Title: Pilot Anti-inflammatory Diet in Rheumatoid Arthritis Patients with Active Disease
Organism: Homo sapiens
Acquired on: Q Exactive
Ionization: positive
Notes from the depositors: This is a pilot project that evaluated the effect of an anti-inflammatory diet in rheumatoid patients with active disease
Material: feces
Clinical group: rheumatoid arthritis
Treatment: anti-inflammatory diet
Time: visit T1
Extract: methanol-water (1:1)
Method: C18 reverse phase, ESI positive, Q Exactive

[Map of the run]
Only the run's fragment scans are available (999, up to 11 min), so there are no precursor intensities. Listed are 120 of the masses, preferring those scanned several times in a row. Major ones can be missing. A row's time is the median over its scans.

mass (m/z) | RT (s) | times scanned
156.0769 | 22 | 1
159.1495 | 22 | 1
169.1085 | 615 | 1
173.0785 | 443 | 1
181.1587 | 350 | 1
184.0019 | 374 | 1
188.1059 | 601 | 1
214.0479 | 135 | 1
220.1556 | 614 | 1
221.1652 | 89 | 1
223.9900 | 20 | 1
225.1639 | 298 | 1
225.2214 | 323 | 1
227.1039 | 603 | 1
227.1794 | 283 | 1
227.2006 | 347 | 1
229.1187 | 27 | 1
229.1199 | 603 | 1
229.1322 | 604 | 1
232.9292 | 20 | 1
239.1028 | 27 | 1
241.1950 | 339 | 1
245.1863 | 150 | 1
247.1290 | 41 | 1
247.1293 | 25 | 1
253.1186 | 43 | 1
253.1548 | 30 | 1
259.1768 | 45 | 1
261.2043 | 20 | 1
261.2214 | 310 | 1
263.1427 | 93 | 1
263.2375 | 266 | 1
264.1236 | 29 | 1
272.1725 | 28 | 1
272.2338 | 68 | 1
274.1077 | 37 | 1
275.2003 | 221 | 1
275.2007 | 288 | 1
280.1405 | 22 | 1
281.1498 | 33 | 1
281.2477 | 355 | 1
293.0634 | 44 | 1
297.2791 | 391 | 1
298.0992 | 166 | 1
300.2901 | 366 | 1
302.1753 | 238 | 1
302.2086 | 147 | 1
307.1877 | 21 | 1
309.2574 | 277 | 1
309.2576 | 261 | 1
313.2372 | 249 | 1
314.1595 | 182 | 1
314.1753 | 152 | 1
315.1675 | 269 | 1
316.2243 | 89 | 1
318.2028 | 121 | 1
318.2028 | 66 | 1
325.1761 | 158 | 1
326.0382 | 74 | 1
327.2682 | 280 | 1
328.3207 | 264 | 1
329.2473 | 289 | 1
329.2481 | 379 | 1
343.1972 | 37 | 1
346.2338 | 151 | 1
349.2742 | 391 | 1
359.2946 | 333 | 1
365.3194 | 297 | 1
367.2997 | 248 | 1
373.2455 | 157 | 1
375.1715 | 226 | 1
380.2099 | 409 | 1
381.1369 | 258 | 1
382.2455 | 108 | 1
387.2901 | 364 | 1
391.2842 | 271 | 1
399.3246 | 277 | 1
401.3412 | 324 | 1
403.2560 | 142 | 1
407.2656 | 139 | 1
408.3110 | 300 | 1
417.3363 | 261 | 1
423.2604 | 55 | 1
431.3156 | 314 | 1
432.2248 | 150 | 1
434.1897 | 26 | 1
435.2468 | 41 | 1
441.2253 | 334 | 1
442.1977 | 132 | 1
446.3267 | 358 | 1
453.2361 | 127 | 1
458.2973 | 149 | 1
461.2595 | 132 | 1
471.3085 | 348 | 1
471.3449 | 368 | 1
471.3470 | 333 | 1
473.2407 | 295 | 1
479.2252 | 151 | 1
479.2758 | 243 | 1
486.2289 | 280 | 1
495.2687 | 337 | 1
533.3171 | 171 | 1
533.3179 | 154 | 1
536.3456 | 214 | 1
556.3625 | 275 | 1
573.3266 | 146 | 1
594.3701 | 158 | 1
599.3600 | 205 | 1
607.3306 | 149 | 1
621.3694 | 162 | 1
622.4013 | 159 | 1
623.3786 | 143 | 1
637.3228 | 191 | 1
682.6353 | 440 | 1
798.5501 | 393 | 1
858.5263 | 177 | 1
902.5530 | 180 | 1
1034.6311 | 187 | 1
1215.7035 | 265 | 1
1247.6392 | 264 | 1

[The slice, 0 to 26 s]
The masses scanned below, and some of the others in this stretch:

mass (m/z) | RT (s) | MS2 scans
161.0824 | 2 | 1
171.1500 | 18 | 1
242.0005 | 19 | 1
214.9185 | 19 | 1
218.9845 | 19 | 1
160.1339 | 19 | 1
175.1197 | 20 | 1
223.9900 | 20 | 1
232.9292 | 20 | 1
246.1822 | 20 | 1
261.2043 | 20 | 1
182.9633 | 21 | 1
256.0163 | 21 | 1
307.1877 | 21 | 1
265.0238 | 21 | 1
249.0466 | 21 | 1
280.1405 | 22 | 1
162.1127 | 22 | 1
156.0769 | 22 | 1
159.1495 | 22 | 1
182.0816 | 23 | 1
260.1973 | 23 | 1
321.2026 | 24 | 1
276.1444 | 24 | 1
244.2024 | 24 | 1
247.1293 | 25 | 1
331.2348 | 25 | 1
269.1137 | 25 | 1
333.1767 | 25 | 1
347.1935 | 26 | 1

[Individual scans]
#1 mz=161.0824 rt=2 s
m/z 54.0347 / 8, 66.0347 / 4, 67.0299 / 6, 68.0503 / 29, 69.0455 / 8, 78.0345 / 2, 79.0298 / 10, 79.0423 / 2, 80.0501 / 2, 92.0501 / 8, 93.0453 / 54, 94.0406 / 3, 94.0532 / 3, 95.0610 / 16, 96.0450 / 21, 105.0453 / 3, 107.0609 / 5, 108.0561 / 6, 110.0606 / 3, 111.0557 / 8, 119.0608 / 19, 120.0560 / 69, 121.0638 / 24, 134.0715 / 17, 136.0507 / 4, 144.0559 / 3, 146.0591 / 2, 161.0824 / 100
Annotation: Composition C8H9N4+; not identified further. Confidence 1.00.
Assigned peaks:
- 161.0824 precursor
- 134.0715 C7H8N3+ (loss of HCN)
- 121.0638 C6H7N3+•
- 120.0560 C6H6N3+ (loss of C2H3N)
- 119.0608 C7H7N2+ (loss of CH2N2)
- 108.0561 C5H6N3+ (loss of C3H3N)
- 107.0609 C6H7N2+ (loss of C2H2N2)
- 105.0453 C6H5N2+ (loss of C2H4N2)
- 95.0610 C5H7N2+ (loss of C3H2N2)
- 94.0406 C4H4N3+ (loss of C4H5N)
- 93.0453 C5H5N2+ (loss of C3H4N2)
- 92.0501 C6H6N+ (loss of C2H3N3)
- 79.0298 C4H3N2+ (loss of C4H6N2)
- 69.0455 C3H5N2+ (loss of C5H4N2)
- 68.0503 C4H6N+ (loss of C4H3N3)
- 67.0299 C3H3N2+ (loss of C5H6N2)
- 66.0347 C4H4N+ (loss of C4H5N3)
- 54.0347 C3H4N+

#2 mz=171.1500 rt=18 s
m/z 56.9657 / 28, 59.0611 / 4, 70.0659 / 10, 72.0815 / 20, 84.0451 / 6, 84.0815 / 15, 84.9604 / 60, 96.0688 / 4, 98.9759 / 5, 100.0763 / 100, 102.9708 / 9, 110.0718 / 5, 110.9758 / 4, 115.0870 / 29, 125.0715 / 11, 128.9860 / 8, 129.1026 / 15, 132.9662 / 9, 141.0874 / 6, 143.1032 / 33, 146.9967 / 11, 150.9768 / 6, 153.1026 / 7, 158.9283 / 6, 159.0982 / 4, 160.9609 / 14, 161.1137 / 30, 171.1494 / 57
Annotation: Composition C9H19N2O+; not identified further. A better scan would help confirm this. Confidence 0.98.
Assigned peaks:
- 171.1494 precursor
- 129.1026 C6H13N2O+ (loss of C3H6)
- 115.0870 C5H11N2O+ (loss of C4H8)
- 100.0763 C5H10NO+ (loss of C4H9N)
- 84.0815 C5H10N+ (loss of C4H9NO)
- 84.0451 C4H6NO+ (loss of C5H13N)
- 72.0815 C4H10N+ (loss of C5H9NO)
- 70.0659 C4H8N+

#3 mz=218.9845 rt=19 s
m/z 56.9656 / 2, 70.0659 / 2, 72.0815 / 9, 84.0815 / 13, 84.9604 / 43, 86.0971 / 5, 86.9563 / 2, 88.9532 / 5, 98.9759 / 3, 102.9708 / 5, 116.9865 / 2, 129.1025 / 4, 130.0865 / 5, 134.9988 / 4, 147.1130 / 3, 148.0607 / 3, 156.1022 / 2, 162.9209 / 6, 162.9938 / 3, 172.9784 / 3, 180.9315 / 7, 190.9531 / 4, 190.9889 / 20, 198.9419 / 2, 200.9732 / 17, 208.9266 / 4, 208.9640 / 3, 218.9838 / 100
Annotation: Likely inorganic or metal-containing ion. Confidence 0.80.

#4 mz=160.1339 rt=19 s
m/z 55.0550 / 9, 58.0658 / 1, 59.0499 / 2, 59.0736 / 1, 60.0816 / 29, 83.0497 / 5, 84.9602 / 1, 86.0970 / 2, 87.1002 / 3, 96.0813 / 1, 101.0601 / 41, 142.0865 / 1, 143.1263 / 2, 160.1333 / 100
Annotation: Composition C8H18NO2+; not identified further. Confidence 1.00.
Assigned peaks:
- 160.1333 precursor
- 101.0601 C5H9O2+ (loss of C3H9N)
- 86.0970 C5H12N+ (loss of C3H6O2)
- 83.0497 C5H7O+
- 60.0816 C3H10N+
- 59.0499 C3H7O+
- 55.0550 C4H7+

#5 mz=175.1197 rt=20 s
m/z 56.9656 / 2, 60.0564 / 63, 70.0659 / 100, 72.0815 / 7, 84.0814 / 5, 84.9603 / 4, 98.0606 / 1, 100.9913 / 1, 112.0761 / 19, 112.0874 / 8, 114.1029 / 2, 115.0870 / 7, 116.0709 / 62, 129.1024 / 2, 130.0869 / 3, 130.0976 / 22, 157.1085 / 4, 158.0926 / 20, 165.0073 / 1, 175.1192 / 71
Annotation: [M+H]+, C6H14N4O2, N=C(N)NCCCC(N)C(=O)O, Arginine [level 2] No standard was run, so an isomer is possible. Compound class: Organic acids and derivatives > Carboxylic acids and derivatives.
Assigned peaks:
- 175.1192 precursor
- 158.0926 C6H12N3O2+ (loss of NH3)
- 157.1085 C6H13N4O+ (loss of H2O)
- 130.0976 C5H12N3O+ (loss of CH3NO)
- 116.0709 C5H10NO2+ (loss of CH5N3)
- 115.0870 C5H11N2O+ (loss of CH4N2O)
- 114.1029 C5H12N3+ (loss of CH3NO2)
- 112.0874 C5H10N3+ (loss of CH5NO2)
- 72.0815 C4H10N+
- 70.0659 C4H8N+

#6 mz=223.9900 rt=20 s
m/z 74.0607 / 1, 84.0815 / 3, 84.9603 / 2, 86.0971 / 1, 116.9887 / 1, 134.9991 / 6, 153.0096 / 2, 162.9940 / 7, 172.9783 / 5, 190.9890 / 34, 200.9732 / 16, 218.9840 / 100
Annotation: Likely metal adduct ion. Confidence 0.58.

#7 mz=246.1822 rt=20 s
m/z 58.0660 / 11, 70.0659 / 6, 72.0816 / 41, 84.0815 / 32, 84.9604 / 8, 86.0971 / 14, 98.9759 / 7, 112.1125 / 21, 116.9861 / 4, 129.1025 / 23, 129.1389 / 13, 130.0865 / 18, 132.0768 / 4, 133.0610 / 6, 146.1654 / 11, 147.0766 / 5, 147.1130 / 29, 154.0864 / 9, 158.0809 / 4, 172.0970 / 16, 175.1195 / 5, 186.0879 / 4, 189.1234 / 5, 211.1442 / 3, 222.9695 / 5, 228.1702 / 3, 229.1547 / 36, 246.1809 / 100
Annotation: Ion C11H24N3O3+, likely [M+H]+ of C11H23N3O3; structure open. Confidence 0.96. Likely class: Carboxylic acids and derivatives.
Candidates for C11H23N3O3 [M+H]+, with the chance of each:
- N8-succinylspermidine, NCCCNCCCCNC(=O)CCC(=O)O 45%
- something else 55%
Assigned peaks:
- 246.1809 precursor
- 229.1547 C11H21N2O3+ (loss of NH3)
- 211.1442 C11H19N2O2+ (loss of H2O + NH3)
- 189.1234 C8H17N2O3+ (loss of C3H7N)
- 172.0970 C8H14NO3+ (loss of C3H10N2)
- 158.0809 C7H12NO3+ (loss of C4H12N2)
- 154.0864 C8H12NO2+
- 147.1130 C6H15N2O2+ (loss of C5H9NO)
- 147.0766 C5H11N2O3+ (loss of C6H13N)
- 146.1654 C7H20N3+
- 133.0610 C4H9N2O3+
- 132.0768 C4H10N3O2+
- 130.0865 C6H12NO2+
- 129.1389 C7H17N2+
- 129.1025 C6H13N2O+
- 112.1125 C7H14N+
- 86.0971 C5H12N+
- 84.0815 C5H10N+
- 72.0816 C4H10N+
- 70.0659 C4H8N+
- 58.0660 C3H8N+

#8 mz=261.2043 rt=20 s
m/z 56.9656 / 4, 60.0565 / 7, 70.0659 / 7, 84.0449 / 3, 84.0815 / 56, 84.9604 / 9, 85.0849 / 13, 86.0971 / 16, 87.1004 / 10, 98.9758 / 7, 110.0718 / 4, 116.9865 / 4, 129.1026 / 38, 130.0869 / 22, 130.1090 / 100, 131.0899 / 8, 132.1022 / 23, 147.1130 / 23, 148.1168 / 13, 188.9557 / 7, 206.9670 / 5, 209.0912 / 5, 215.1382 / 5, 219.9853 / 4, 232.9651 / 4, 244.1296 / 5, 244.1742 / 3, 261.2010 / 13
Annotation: Fragments with one fitting formula: 86.0971 C5H12N+, 84.0815 C5H10N+, 70.0659 C4H8N+.

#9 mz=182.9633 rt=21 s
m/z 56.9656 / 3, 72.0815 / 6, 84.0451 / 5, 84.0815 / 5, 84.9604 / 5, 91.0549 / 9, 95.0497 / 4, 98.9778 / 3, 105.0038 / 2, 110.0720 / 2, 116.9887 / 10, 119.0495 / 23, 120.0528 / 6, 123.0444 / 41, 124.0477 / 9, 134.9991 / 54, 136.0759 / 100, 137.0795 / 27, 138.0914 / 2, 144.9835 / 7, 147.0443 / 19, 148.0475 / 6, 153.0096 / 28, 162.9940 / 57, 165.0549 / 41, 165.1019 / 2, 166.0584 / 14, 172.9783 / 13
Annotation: Not annotated.

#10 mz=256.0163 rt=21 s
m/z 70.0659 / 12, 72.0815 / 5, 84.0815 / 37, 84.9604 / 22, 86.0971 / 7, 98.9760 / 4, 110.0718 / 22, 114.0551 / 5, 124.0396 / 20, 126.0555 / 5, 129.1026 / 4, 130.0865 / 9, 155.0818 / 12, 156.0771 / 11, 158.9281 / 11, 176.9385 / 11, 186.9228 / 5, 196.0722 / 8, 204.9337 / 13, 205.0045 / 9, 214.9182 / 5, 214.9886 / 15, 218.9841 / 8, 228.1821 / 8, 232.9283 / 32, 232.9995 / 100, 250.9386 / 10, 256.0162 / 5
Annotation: Not annotated.

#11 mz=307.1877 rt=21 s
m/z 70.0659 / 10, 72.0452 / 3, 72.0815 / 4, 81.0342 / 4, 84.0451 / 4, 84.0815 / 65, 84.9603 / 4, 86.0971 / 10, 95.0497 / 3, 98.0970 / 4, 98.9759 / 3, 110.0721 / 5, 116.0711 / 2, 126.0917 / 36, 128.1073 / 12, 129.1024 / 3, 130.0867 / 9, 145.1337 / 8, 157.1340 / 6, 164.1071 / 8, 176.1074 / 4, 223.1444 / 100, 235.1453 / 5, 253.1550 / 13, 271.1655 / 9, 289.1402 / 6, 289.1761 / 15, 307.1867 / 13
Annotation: Ion C13H27N2O6+, likely [M+H]+ of C13H26N2O6; structure open. Confidence 0.98. Likely class: Organooxygen compounds.
Candidates for C13H26N2O6 [M+H]+, with the chance of each:
- CC(=O)NCCCCCNCC(=O)C(O)C(O)C(O)CO (in silico) 18%
- CC(=O)NCCCCCNCC1(O)OC(CO)C(O)C1O (in silico) 3%
- something else 79%
Assigned peaks:
- 307.1867 precursor
- 289.1761 C13H25N2O5+ (loss of H2O)
- 271.1655 C13H23N2O4+ (loss of 2 H2O)
- 253.1550 C13H21N2O3+ (loss of 3 H2O)
- 235.1453 C13H19N2O2+
- 223.1444 C12H19N2O2+
- 176.1074 C11H14NO+
- 164.1071 C10H14NO+
- 157.1340 C8H17N2O+
- 145.1337 C7H17N2O+
- 130.0867 C6H12NO2+
- 128.1073 C7H14NO+
- 126.0917 C7H12NO+
- 86.0971 C5H12N+
- 84.0815 C5H10N+
- 70.0659 C4H8N+

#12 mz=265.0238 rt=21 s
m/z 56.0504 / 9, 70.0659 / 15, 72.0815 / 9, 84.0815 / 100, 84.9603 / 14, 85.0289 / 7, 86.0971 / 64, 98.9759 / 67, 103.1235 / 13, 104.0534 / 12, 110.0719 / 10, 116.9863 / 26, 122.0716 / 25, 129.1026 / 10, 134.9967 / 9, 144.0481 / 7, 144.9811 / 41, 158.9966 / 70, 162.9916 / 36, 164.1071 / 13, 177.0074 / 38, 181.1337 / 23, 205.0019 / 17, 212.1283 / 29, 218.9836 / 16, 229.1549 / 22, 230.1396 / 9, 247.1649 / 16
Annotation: Probably not a sample metabolite as such: calcium adduct ion, CaC7H13O8+. Confidence 0.52.

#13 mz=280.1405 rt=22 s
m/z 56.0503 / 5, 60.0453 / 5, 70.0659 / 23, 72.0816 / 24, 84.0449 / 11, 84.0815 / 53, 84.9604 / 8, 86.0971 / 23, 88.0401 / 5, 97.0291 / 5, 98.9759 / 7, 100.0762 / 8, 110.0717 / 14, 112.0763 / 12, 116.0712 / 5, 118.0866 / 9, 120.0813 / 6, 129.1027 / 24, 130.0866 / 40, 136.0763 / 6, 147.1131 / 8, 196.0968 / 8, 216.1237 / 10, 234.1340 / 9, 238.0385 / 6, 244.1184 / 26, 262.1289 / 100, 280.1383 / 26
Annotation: Ion C11H22NO7+, likely [M+H]+ of C11H21NO7; structure open. Confidence 0.95. Likely class: Carboxylic acids and derivatives.
Candidates for C11H21NO7 [M+H]+, with the chance of each:
- N-(1-Deoxy-1-fructosyl)valine, CC(C)C(NCC1(O)OC(CO)C(O)C1O)C(=O)O 11%
- CC(C)C(NCC(=O)C(O)C(O)C(O)CO)C(=O)O 8%
- N-(1-deoxy-fructopyranos-1-yl)-valine betaine, CC(C)C(NCC1(O)OCC(O)C(O)C1O)C(=O)O 7%
- something else 74%
Assigned peaks:
- 280.1383 precursor
- 262.1289 C11H20NO6+ (loss of H2O)
- 244.1184 C11H18NO5+ (loss of 2 H2O)
- 234.1340 C10H20NO5+ (loss of CH2O2)
- 216.1237 C10H18NO4+ (loss of CH2O2 + H2O)
- 196.0968 C10H14NO3+
- 136.0763 C8H10NO+
- 130.0866 C6H12NO2+
- 120.0813 C8H10N+
- 118.0866 C5H12NO2+
- 116.0712 C5H10NO2+
- 112.0763 C6H10NO+
- 100.0762 C5H10NO+
- 97.0291 C5H5O2+
- 88.0401 C3H6NO2+
- 86.0971 C5H12N+
- 84.0815 C5H10N+
- 84.0449 C4H6NO+
- 72.0816 C4H10N+
- 70.0659 C4H8N+
- 60.0453 C2H6NO+
- 56.0503 C3H6N+

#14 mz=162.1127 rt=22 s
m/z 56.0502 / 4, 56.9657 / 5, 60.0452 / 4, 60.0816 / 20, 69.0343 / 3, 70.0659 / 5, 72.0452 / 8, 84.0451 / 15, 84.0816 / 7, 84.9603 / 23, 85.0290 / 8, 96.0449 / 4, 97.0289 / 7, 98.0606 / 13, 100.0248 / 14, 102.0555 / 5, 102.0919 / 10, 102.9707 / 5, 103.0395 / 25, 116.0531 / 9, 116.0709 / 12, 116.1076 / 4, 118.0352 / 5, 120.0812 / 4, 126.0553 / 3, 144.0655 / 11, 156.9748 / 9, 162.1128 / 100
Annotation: Composition C7H16NO3+; not identified further. Confidence 0.99.
Assigned peaks:
- 162.1128 precursor
- 116.1076 C6H14NO+ (loss of CH2O2)
- 116.0709 C5H10NO2+ (loss of C2H6O)
- 103.0395 C4H7O3+ (loss of C3H9N)
- 102.0919 C5H12NO+ (loss of C2H4O2)
- 102.0555 C4H8NO2+ (loss of C3H8O)
- 98.0606 C5H8NO+
- 96.0449 C5H6NO+
- 85.0290 C4H5O2+
- 84.0816 C5H10N+ (loss of C2H6O3)
- 84.0451 C4H6NO+
- 72.0452 C3H6NO+ (loss of C4H10O2)
- 70.0659 C4H8N+ (loss of C3H8O3)
- 69.0343 C4H5O+
- 60.0816 C3H10N+
- 60.0452 C2H6NO+
- 56.0502 C3H6N+

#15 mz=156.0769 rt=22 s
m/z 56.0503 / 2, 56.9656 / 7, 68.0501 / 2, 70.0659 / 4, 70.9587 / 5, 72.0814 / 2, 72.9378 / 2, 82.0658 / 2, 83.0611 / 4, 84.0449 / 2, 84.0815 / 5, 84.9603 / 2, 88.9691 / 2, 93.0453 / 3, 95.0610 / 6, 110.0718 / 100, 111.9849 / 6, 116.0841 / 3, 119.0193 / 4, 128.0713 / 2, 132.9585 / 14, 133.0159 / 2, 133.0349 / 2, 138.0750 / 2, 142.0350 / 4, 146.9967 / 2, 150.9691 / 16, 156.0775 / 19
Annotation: [M+H]+ of C6H9N3O2; best candidate, uncertain: histidine, NC(Cc1c[nH]cn1)C(=O)O. Confidence 0.65. Likely class: Carboxylic acids and derivatives.
Candidates for C6H9N3O2 [M+H]+, with the chance of each:
- histidine, NC(Cc1c[nH]cn1)C(=O)O 65%
- something else 35%
Assigned peaks:
- 156.0775 precursor
- 110.0718 C5H8N3+ (loss of CH2O2)
- 95.0610 C5H7N2+ (loss of CH3NO2)
- 84.0815 C5H10N+ (loss of CN2O2)
- 83.0611 C4H7N2+ (loss of C2H3NO2)

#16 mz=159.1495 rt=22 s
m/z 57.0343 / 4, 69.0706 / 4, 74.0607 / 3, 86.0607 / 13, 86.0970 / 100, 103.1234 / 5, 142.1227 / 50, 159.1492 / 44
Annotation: Neutral formula C8H18N2O ([M+H]+); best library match C3:0 Cadaverine, SMILES CCC(=O)NCCCCCN.
Assigned peaks:
- 159.1492 precursor
- 142.1227 C8H16NO+ (loss of NH3)
- 103.1234 C5H15N2+ (loss of C3H4O)
- 86.0970 C5H12N+ (loss of C3H7NO)
- 86.0607 C4H8NO+ (loss of C4H11N)
- 74.0607 C3H8NO+ (loss of C5H11N)
- 69.0706 C5H9+ (loss of C3H10N2O)
- 57.0343 C3H5O+

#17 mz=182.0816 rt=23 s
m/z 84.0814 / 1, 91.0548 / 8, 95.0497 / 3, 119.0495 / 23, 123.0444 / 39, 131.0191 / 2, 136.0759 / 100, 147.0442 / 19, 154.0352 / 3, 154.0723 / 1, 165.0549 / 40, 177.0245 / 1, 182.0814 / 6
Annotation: C9H11NO3, seen as [M+H]+. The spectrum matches Tyrosine, c1cc(O)ccc1CC(N)C(=O)O (MSI level 2). (Organic acids and derivatives / Carboxylic acids and derivatives).
Assigned peaks:
- 182.0814 precursor
- 165.0549 C9H9O3+ (loss of NH3)
- 147.0442 C9H7O2+ (loss of H2O + NH3)
- 136.0759 C8H10NO+ (loss of CH2O2)
- 123.0444 C7H7O2+ (loss of C2H5NO)
- 119.0495 C8H7O+ (loss of CH5NO2)
- 95.0497 C6H7O+ (loss of C3H5NO2)
- 91.0548 C7H7+ (loss of C2H5NO3)

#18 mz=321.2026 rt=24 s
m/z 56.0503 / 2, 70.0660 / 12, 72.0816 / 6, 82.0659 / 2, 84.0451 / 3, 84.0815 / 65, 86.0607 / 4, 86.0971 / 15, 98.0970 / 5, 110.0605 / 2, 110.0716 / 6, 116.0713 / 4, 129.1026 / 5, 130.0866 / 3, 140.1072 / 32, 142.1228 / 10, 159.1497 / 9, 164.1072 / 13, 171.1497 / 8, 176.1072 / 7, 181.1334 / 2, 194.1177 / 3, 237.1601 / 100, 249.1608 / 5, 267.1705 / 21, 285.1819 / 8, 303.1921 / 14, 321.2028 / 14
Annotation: Ion C14H29N2O6+, likely [M+H]+ of C14H28N2O6; structure open. Confidence 0.95.
Candidates for C14H28N2O6 [M+H]+, with the chance of each:
- CCC(=O)NCCCCCNCC(=O)C(O)C(O)C(O)CO (in silico) 20%
- something else 80%
Assigned peaks:
- 321.2028 precursor
- 303.1921 C14H27N2O5+ (loss of H2O)
- 285.1819 C14H25N2O4+ (loss of 2 H2O)
- 267.1705 C14H23N2O3+ (loss of 3 H2O)
- 249.1608 C14H21N2O2+
- 237.1601 C13H21N2O2+
- 176.1072 C11H14NO+
- 171.1497 C9H19N2O+
- 164.1072 C10H14NO+
- 159.1497 C8H19N2O+
- 142.1228 C8H16NO+
- 140.1072 C8H14NO+
- 129.1026 C6H13N2O+
- 116.0713 C5H10NO2+
- 98.0970 C6H12N+
- 86.0971 C5H12N+
- 84.0815 C5H10N+
- 72.0816 C4H10N+
- 70.0660 C4H8N+

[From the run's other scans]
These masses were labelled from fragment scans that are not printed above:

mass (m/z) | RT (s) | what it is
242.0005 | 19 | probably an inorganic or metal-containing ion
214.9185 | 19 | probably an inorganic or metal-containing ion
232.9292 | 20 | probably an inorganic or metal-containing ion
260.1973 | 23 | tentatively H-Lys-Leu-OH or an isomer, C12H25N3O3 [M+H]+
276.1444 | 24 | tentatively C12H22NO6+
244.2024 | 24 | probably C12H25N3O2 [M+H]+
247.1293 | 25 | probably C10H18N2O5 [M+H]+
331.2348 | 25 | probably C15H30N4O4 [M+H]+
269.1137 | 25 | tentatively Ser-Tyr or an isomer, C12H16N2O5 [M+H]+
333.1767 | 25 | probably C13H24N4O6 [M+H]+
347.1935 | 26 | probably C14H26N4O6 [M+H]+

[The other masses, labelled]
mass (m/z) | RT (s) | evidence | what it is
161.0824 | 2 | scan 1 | C8H9N4+
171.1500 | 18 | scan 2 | probably C9H19N2O+
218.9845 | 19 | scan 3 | probably an inorganic or metal-containing ion
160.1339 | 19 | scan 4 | C8H18NO2+
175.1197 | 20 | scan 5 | putatively Arginine, C6H14N4O2 [M+H]+
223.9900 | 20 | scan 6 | probably a metal adduct ion
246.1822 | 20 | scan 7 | probably C11H23N3O3 [M+H]+
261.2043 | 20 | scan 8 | unlabelled
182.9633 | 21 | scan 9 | unlabelled
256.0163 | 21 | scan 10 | unlabelled
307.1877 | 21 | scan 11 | probably C13H26N2O6 [M+H]+
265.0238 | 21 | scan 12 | probably a calcium adduct ion
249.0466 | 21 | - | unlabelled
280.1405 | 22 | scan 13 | probably C11H21NO7 [M+H]+
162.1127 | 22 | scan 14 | C7H16NO3+
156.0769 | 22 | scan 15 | tentatively histidine, C6H9N3O2 [M+H]+
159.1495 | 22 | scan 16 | putatively C3:0 Cadaverine, C8H18N2O [M+H]+
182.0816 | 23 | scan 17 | putatively Tyrosine, C9H11NO3 [M+H]+
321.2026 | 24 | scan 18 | probably C14H28N2O6 [M+H]+